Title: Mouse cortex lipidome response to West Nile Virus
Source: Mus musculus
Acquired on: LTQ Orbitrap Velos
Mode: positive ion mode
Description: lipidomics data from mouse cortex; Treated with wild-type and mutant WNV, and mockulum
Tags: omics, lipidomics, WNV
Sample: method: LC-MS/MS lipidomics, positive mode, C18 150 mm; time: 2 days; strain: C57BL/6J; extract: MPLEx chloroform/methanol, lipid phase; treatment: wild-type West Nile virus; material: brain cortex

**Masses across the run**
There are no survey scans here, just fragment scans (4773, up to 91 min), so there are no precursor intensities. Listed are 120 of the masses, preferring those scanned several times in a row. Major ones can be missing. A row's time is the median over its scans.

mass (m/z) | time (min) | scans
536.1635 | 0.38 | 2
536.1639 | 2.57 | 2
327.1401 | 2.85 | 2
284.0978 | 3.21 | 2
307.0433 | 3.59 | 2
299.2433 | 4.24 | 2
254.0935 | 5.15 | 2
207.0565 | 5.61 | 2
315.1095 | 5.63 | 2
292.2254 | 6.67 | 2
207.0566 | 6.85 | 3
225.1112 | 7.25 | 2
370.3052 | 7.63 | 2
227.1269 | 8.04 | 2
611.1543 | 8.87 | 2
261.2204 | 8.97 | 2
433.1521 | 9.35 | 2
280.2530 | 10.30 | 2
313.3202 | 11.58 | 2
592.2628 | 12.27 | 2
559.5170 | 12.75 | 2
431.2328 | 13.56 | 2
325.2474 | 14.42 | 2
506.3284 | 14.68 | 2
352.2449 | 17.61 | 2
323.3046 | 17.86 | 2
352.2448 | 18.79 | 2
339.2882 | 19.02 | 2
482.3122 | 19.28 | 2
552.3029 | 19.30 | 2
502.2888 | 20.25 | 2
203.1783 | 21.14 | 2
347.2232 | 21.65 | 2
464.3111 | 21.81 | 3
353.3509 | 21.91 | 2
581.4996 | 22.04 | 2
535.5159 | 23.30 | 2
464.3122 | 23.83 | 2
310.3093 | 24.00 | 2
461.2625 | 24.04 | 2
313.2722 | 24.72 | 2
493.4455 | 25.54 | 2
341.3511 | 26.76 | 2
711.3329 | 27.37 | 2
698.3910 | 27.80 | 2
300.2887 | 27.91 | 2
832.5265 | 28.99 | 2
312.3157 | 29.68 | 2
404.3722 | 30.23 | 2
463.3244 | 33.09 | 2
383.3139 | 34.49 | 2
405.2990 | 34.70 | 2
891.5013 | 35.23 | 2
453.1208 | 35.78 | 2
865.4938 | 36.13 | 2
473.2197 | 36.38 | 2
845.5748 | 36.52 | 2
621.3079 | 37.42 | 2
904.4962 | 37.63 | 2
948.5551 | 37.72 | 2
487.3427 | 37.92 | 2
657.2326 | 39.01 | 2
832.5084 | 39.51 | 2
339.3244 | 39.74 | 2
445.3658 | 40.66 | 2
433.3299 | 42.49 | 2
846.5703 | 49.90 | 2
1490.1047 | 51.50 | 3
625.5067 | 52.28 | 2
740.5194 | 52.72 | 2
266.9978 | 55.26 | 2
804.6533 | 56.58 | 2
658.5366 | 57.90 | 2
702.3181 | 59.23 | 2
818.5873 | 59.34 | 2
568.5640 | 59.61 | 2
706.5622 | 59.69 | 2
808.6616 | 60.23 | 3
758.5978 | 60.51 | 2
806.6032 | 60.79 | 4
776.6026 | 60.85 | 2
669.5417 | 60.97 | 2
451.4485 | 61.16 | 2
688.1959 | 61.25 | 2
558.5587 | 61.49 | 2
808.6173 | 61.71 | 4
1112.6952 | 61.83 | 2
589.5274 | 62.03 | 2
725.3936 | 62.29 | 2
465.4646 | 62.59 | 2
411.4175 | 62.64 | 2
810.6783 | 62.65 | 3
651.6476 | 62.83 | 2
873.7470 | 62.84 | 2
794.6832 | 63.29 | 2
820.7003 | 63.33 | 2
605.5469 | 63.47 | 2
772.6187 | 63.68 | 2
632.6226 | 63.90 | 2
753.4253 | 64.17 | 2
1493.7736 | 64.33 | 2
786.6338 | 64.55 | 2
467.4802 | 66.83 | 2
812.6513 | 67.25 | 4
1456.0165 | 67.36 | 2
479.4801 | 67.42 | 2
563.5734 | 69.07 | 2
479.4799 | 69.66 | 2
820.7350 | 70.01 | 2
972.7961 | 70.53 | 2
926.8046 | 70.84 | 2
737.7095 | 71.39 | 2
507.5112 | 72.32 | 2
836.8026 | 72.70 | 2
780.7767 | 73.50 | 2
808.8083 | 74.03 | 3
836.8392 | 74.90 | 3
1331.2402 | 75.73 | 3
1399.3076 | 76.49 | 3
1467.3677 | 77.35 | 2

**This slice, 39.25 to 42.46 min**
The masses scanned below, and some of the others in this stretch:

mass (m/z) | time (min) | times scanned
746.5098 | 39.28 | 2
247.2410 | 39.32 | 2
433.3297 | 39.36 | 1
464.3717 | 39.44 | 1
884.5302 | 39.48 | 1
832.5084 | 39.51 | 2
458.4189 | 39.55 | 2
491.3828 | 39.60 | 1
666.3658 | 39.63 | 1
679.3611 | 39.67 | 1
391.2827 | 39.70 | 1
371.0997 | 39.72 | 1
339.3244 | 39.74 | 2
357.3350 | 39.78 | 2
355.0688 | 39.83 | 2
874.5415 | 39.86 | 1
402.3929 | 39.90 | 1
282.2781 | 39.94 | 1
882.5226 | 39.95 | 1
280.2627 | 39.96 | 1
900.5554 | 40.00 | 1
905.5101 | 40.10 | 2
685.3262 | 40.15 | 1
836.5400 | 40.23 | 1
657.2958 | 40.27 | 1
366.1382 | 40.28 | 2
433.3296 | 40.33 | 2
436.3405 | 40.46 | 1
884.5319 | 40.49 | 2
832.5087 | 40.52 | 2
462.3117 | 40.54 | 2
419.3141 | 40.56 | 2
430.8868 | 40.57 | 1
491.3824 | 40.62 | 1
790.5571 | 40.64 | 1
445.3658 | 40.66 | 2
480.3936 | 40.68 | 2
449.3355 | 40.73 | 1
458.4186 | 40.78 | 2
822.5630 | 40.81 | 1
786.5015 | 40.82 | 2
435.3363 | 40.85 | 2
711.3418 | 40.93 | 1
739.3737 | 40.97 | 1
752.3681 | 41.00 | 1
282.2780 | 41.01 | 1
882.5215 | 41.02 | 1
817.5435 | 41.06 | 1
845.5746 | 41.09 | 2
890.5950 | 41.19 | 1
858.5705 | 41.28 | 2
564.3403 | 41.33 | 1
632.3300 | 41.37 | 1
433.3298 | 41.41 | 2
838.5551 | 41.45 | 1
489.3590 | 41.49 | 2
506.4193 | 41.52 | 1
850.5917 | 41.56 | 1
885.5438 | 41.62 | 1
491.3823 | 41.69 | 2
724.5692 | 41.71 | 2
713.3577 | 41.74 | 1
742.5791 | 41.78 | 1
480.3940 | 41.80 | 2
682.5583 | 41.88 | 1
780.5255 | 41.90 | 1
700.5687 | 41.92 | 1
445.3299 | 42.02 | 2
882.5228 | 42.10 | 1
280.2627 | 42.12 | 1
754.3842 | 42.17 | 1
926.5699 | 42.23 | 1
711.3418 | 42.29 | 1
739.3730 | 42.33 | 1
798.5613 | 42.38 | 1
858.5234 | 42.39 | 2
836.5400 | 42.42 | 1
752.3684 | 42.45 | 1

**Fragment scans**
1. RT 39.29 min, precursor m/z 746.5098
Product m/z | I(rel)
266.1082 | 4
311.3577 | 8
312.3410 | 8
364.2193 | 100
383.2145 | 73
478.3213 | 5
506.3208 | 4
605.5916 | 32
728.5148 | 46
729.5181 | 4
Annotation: Tentatively the lipid PE O-38:7;O (C43H74NO8P, [M+H-H2O]+). This scan alone may not settle the call. Estimated probability 0.69.

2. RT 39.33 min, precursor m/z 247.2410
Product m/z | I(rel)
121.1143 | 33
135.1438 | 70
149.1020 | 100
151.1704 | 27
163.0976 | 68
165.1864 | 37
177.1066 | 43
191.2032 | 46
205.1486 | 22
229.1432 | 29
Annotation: Composition C18H31+; not identified further. This scan alone may not settle the call. Much of the strong signal is not assigned to this ion.

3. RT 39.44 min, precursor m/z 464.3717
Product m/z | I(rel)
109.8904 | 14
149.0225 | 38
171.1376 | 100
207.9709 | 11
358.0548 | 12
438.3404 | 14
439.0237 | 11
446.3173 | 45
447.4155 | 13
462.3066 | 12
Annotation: Fragments: 171.1376 C10H19O2+, 149.0225 C8H5O3+. C28H50NO4+; most likely C28H46O4 as [M+NH4]+. No structure assigned.

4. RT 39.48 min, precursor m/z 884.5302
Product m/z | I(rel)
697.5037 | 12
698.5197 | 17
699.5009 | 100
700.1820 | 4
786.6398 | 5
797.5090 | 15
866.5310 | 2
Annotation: Tentatively the lipid PI 38:6 (C47H79O13P, [M+H]+). The selected precursor is its M+1 isotope peak. Estimated probability 0.57.

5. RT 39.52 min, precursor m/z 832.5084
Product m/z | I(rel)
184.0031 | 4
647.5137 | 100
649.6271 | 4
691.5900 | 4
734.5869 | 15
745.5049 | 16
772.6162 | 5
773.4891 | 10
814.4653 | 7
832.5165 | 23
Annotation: C46H75NO10P+; most likely C46H74NO10P as [M+H]+. No structure assigned. This scan alone may not settle the call. Estimated probability 0.87.

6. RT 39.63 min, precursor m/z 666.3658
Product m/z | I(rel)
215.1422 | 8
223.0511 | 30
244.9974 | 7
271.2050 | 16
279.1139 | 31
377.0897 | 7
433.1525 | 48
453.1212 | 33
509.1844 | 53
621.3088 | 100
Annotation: Neutral losses: C2H7N to 621.3088. Formula candidates: C35H58NO7P2+ 0.28. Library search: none.

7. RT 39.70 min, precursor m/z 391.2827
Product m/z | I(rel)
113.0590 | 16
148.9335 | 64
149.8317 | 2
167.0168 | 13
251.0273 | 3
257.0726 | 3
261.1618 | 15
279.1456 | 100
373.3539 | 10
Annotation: Best ion formula, uncertain: C24H39O4+. Much of the strong signal is not assigned to this ion.

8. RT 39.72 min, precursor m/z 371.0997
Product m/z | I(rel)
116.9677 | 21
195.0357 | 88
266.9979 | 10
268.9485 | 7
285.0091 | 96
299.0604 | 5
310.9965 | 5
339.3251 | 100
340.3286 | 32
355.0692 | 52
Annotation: Likely siloxane background ion. This scan alone may not settle the call. Estimated probability 0.93.

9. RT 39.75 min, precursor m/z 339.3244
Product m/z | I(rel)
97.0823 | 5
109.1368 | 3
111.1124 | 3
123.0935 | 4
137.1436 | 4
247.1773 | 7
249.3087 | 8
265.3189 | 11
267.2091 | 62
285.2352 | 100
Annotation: Composition C22H43O2+; not identified further. This scan alone may not settle the call. Much of the strong signal is not assigned to this ion.

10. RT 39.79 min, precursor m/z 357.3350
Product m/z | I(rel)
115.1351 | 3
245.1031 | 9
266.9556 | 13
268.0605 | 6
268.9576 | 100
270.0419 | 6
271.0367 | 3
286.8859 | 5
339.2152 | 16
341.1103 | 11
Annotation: Best ion formula, uncertain: C22H45O3+. Another ion of the same compound would help confirm this. Much of the strong signal is not assigned to this ion.

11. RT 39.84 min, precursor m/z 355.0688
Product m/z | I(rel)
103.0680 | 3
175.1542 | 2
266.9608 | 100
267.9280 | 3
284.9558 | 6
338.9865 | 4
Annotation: Likely inorganic or metal-containing ion. Estimated probability 0.65.

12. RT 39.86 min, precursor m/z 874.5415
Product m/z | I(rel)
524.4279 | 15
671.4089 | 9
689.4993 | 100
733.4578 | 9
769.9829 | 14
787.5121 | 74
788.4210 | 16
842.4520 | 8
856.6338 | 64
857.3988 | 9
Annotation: Best ion formula, uncertain: C45H81NO13P+. Another ion of the same compound would help confirm this. Estimated probability 0.56.

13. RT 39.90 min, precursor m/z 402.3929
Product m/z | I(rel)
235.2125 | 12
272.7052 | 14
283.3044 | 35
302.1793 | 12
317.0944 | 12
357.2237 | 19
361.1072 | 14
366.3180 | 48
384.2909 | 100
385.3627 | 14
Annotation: Best ion formula, uncertain: C24H52NO3+. Much of the strong signal is not assigned to this ion.

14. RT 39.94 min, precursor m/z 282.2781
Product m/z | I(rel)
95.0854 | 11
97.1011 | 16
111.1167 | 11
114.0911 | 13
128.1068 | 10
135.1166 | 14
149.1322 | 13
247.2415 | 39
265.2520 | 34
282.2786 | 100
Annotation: Neutral losses: NH3 to 265.2520, H2O + NH3 to 247.2415. Tentatively the lipid FA 18:1 amide (C18H35NO, [M+H]+). Estimated probability 0.50.

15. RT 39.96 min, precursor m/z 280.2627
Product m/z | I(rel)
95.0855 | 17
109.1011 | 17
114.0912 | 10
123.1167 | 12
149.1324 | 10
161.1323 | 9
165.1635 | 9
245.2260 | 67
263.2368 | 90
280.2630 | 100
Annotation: Neutral losses: NH3 to 263.2368, H2O + NH3 to 245.2260. Fragment formulas: 263.2368 C18H31O+, 245.2260 C18H29+, 109.1011 C8H13+, 95.0855 C7H11+. Probably FA 18:2 amide, C18H33NO, as [M+H]+. Estimated probability 0.81.

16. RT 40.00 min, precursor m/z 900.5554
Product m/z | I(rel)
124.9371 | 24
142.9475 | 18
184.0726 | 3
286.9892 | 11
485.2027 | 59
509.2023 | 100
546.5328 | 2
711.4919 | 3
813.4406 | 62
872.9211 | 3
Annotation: Best ion formula, uncertain: C47H83NO13P+. Another ion of the same compound would help confirm this.

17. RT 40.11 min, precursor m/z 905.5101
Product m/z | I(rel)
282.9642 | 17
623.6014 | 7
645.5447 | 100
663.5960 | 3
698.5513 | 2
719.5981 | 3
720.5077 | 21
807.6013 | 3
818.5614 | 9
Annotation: C47H79NaO13P+; most likely C47H79O13P as [M+Na]+. No structure assigned. Estimated probability 0.91. Likely class: Glycerophospholipids. This scan alone may not settle the call.

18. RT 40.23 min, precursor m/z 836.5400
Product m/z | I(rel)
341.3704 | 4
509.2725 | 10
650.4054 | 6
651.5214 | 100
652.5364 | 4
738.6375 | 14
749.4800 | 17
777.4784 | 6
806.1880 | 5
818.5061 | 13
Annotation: C46H79NO10P+; most likely C46H78NO10P as [M+H]+. No structure assigned. Estimated probability 0.93. Likely class: Glycerophospholipids. This scan alone may not settle the call.

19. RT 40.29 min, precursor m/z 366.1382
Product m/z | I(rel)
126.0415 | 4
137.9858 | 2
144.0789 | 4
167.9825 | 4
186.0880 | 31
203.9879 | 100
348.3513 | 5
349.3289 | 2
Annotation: Composition C14H24NO10+; not identified further. This scan alone may not settle the call. Much of the strong signal is not assigned to this ion.

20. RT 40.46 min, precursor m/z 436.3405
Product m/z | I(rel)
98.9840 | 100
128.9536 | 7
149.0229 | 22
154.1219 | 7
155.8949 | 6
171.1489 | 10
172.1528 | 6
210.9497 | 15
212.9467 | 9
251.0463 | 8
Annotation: Best ion formula, uncertain: C26H46NO4+. This scan alone may not settle the call. Much of the strong signal is not assigned to this ion.

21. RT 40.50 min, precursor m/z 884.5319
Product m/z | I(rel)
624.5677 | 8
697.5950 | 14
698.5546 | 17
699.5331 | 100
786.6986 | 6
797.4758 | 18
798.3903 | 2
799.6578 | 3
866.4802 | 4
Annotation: Best ion formula, uncertain: C46H78NO15+. This scan alone may not settle the call.

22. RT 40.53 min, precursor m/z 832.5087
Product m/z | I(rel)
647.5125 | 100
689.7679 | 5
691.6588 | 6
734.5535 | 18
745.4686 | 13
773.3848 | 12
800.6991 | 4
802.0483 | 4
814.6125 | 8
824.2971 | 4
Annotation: Best ion formula, uncertain: C46H75NO10P+. Estimated probability 0.74. Likely class: Glycerophospholipids.

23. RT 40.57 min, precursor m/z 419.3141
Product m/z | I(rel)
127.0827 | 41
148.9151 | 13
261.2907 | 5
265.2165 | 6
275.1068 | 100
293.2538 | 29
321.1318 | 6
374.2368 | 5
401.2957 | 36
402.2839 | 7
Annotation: Composition C26H43O4+; not identified further. This scan alone may not settle the call. Much of the strong signal is not assigned to this ion.

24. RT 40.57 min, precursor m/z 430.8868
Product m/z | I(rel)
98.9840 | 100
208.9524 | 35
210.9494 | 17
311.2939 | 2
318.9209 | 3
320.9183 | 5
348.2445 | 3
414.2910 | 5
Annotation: Likely inorganic or metal-containing ion. Estimated probability 0.80.

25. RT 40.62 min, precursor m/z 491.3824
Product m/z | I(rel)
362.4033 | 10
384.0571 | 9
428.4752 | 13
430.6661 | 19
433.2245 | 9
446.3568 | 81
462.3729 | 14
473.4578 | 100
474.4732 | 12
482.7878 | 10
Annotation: Best ion formula, uncertain: C29H51N2O4+. This scan alone may not settle the call. Much of the strong signal is not assigned to this ion.

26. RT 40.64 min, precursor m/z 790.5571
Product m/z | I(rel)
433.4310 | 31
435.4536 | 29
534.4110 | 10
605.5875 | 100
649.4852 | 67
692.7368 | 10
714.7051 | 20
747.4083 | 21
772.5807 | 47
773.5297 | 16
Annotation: Best ion formula, uncertain: C42H81NO10P+. This scan alone may not settle the call.

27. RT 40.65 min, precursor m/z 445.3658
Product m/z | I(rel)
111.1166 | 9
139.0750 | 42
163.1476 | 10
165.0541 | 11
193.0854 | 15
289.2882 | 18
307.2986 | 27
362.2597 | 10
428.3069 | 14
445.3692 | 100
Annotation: Fragment formulas: 307.2986 C21H39O+, 289.2882 C21H37+, 193.0854 C11H13O3+, 165.0541 C9H9O3+, 163.1476 C12H19+, 139.0750 C8H11O2+. Composition C29H49O3+; not identified further. Estimated probability 0.91.

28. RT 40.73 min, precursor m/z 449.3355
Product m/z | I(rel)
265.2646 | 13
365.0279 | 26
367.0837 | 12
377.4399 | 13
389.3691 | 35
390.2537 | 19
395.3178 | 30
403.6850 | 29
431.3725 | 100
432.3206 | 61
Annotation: Best ion formula, uncertain: C26H45N2O4+. This scan alone may not settle the call.

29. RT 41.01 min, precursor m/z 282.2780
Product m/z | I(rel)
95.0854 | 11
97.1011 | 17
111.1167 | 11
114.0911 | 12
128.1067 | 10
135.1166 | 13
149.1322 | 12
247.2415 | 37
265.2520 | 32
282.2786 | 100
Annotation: Neutral losses: NH3 to 265.2520, H2O + NH3 to 247.2415. Assigned ions: 265.2520 C18H33O+, 247.2415 C18H31+, 135.1166 C10H15+, 97.1011 C7H13+. Tentatively the lipid FA 18:1 amide (C18H35NO, [M+H]+). Estimated probability 0.50.

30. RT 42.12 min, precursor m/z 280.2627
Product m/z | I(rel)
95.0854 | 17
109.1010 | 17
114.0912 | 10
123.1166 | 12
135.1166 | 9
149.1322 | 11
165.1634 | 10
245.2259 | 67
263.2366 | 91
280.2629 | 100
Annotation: Neutral losses: NH3 to 263.2366, H2O + NH3 to 245.2259. Peaks explained: 263.2366 C18H31O+, 245.2259 C18H29+. Tentatively the lipid FA 18:2 amide (C18H33NO, [M+H]+). Estimated probability 0.69.

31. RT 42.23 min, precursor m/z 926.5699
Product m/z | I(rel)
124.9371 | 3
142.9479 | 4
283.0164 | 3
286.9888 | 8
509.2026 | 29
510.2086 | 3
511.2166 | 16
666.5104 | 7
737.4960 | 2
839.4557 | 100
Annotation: Best ion formula, uncertain: C49H85NO13P+. Another ion of the same compound would help confirm this.

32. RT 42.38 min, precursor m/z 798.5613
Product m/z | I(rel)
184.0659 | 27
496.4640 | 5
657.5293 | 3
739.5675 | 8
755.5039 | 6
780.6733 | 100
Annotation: Best ion formula, uncertain: C44H81NO9P+. Much of the strong signal is not assigned to this ion.

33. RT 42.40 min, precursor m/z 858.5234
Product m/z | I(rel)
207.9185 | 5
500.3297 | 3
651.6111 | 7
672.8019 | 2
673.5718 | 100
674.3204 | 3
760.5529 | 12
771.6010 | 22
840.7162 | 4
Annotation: Composition C46H78NNaO10P+; not identified further. This scan alone may not settle the call.

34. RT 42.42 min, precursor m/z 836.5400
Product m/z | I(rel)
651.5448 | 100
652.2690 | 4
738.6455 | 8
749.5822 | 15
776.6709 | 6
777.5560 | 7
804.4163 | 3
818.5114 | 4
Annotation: Best ion formula, uncertain: C46H79NO10P+.

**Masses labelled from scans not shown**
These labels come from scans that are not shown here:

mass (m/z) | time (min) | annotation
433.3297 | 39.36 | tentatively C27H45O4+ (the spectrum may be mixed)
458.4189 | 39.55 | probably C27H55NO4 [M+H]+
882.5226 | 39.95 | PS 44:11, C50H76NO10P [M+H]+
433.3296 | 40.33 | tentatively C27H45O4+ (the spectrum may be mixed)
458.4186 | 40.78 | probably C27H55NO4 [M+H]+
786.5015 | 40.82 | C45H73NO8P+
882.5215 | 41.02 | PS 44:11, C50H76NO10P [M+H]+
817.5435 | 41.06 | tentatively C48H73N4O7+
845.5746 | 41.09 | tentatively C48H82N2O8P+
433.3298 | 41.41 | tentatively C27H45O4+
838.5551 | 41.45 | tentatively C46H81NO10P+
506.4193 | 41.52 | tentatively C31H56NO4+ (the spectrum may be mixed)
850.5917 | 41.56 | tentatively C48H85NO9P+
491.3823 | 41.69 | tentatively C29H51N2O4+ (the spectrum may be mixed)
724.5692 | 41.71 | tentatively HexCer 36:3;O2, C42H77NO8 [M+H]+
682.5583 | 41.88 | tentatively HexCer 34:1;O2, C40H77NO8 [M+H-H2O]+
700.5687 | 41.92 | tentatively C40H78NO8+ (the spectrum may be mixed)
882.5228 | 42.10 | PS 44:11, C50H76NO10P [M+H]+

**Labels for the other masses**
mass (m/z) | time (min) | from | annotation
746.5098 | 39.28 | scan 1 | tentatively PE O-38:7;O, C43H74NO8P [M+H-H2O]+
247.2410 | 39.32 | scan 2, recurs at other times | probably C18H31+ (the spectrum may be mixed) (perhaps background, or a peak's tail)
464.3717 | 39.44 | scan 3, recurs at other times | probably C28H46O4 [M+NH4]+ (perhaps background, or a peak's tail)
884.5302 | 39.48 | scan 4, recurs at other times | perhaps an isotope peak of C47H80O13P+ (perhaps background, or a peak's tail)
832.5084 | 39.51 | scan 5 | probably C46H74NO10P [M+H]+
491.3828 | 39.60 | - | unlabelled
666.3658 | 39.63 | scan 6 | unlabelled
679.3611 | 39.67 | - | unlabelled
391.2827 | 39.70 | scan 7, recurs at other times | tentatively C24H39O4+ (the spectrum may be mixed) (perhaps background, or a peak's tail)
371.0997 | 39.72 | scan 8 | probably a siloxane background ion
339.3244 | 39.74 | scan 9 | probably C22H43O2+ (the spectrum may be mixed)
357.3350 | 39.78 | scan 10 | tentatively C22H45O3+ (the spectrum may be mixed)
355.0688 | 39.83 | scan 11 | probably an inorganic or metal-containing ion
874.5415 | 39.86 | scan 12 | tentatively C45H81NO13P+
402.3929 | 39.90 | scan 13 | tentatively C24H52NO3+ (the spectrum may be mixed)
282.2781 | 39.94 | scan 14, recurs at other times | tentatively FA 18:1 amide, C18H35NO [M+H]+, usually a lab contaminant (perhaps background, or a peak's tail)
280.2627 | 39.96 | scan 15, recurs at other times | likely FA 18:2 amide, C18H33NO [M+H]+ (perhaps background, or a peak's tail)
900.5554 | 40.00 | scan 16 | tentatively C47H83NO13P+
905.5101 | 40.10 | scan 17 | probably C47H79O13P [M+Na]+
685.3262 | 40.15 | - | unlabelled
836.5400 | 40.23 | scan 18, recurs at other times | probably C46H78NO10P [M+H]+ (perhaps background, or a peak's tail)
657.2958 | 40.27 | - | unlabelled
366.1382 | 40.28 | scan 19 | probably C14H24NO10+ (the spectrum may be mixed)
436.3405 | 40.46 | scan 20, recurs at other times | tentatively C26H46NO4+ (the spectrum may be mixed) (perhaps background, or a peak's tail)
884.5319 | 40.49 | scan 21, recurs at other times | tentatively C46H78NO15+ (perhaps background, or a peak's tail)
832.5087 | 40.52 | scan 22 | tentatively C46H75NO10P+
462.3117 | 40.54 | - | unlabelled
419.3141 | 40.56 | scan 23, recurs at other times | probably C26H43O4+ (the spectrum may be mixed) (perhaps background, or a peak's tail)
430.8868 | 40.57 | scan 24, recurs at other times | probably an inorganic or metal-containing ion (perhaps background, or a peak's tail)
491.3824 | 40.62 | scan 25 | tentatively C29H51N2O4+ (the spectrum may be mixed)
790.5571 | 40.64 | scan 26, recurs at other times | tentatively C42H81NO10P+ (perhaps background, or a peak's tail)
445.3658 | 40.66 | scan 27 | C29H49O3+
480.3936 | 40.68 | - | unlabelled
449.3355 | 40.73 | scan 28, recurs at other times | tentatively C26H45N2O4+ (perhaps background, or a peak's tail)
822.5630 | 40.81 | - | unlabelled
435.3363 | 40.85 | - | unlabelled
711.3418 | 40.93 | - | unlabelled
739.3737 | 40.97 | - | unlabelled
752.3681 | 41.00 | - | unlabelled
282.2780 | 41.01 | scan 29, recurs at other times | tentatively FA 18:1 amide, C18H35NO [M+H]+, usually a lab contaminant (perhaps background, or a peak's tail)
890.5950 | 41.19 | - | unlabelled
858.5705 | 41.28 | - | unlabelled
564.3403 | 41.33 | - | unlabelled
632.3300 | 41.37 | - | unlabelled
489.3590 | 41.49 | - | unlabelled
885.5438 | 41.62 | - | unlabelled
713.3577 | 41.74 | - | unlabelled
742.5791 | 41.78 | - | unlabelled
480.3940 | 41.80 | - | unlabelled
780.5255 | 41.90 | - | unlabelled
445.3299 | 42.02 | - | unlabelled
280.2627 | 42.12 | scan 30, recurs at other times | tentatively FA 18:2 amide, C18H33NO [M+H]+ (perhaps background, or a peak's tail)
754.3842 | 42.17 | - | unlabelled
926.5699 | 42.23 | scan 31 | tentatively C49H85NO13P+
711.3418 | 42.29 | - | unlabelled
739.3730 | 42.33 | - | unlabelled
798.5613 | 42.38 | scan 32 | tentatively C44H81NO9P+ (the spectrum may be mixed)
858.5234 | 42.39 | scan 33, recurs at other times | probably C46H78NNaO10P+ (perhaps background, or a peak's tail)
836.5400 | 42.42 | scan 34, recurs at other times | tentatively C46H79NO10P+ (perhaps background, or a peak's tail)
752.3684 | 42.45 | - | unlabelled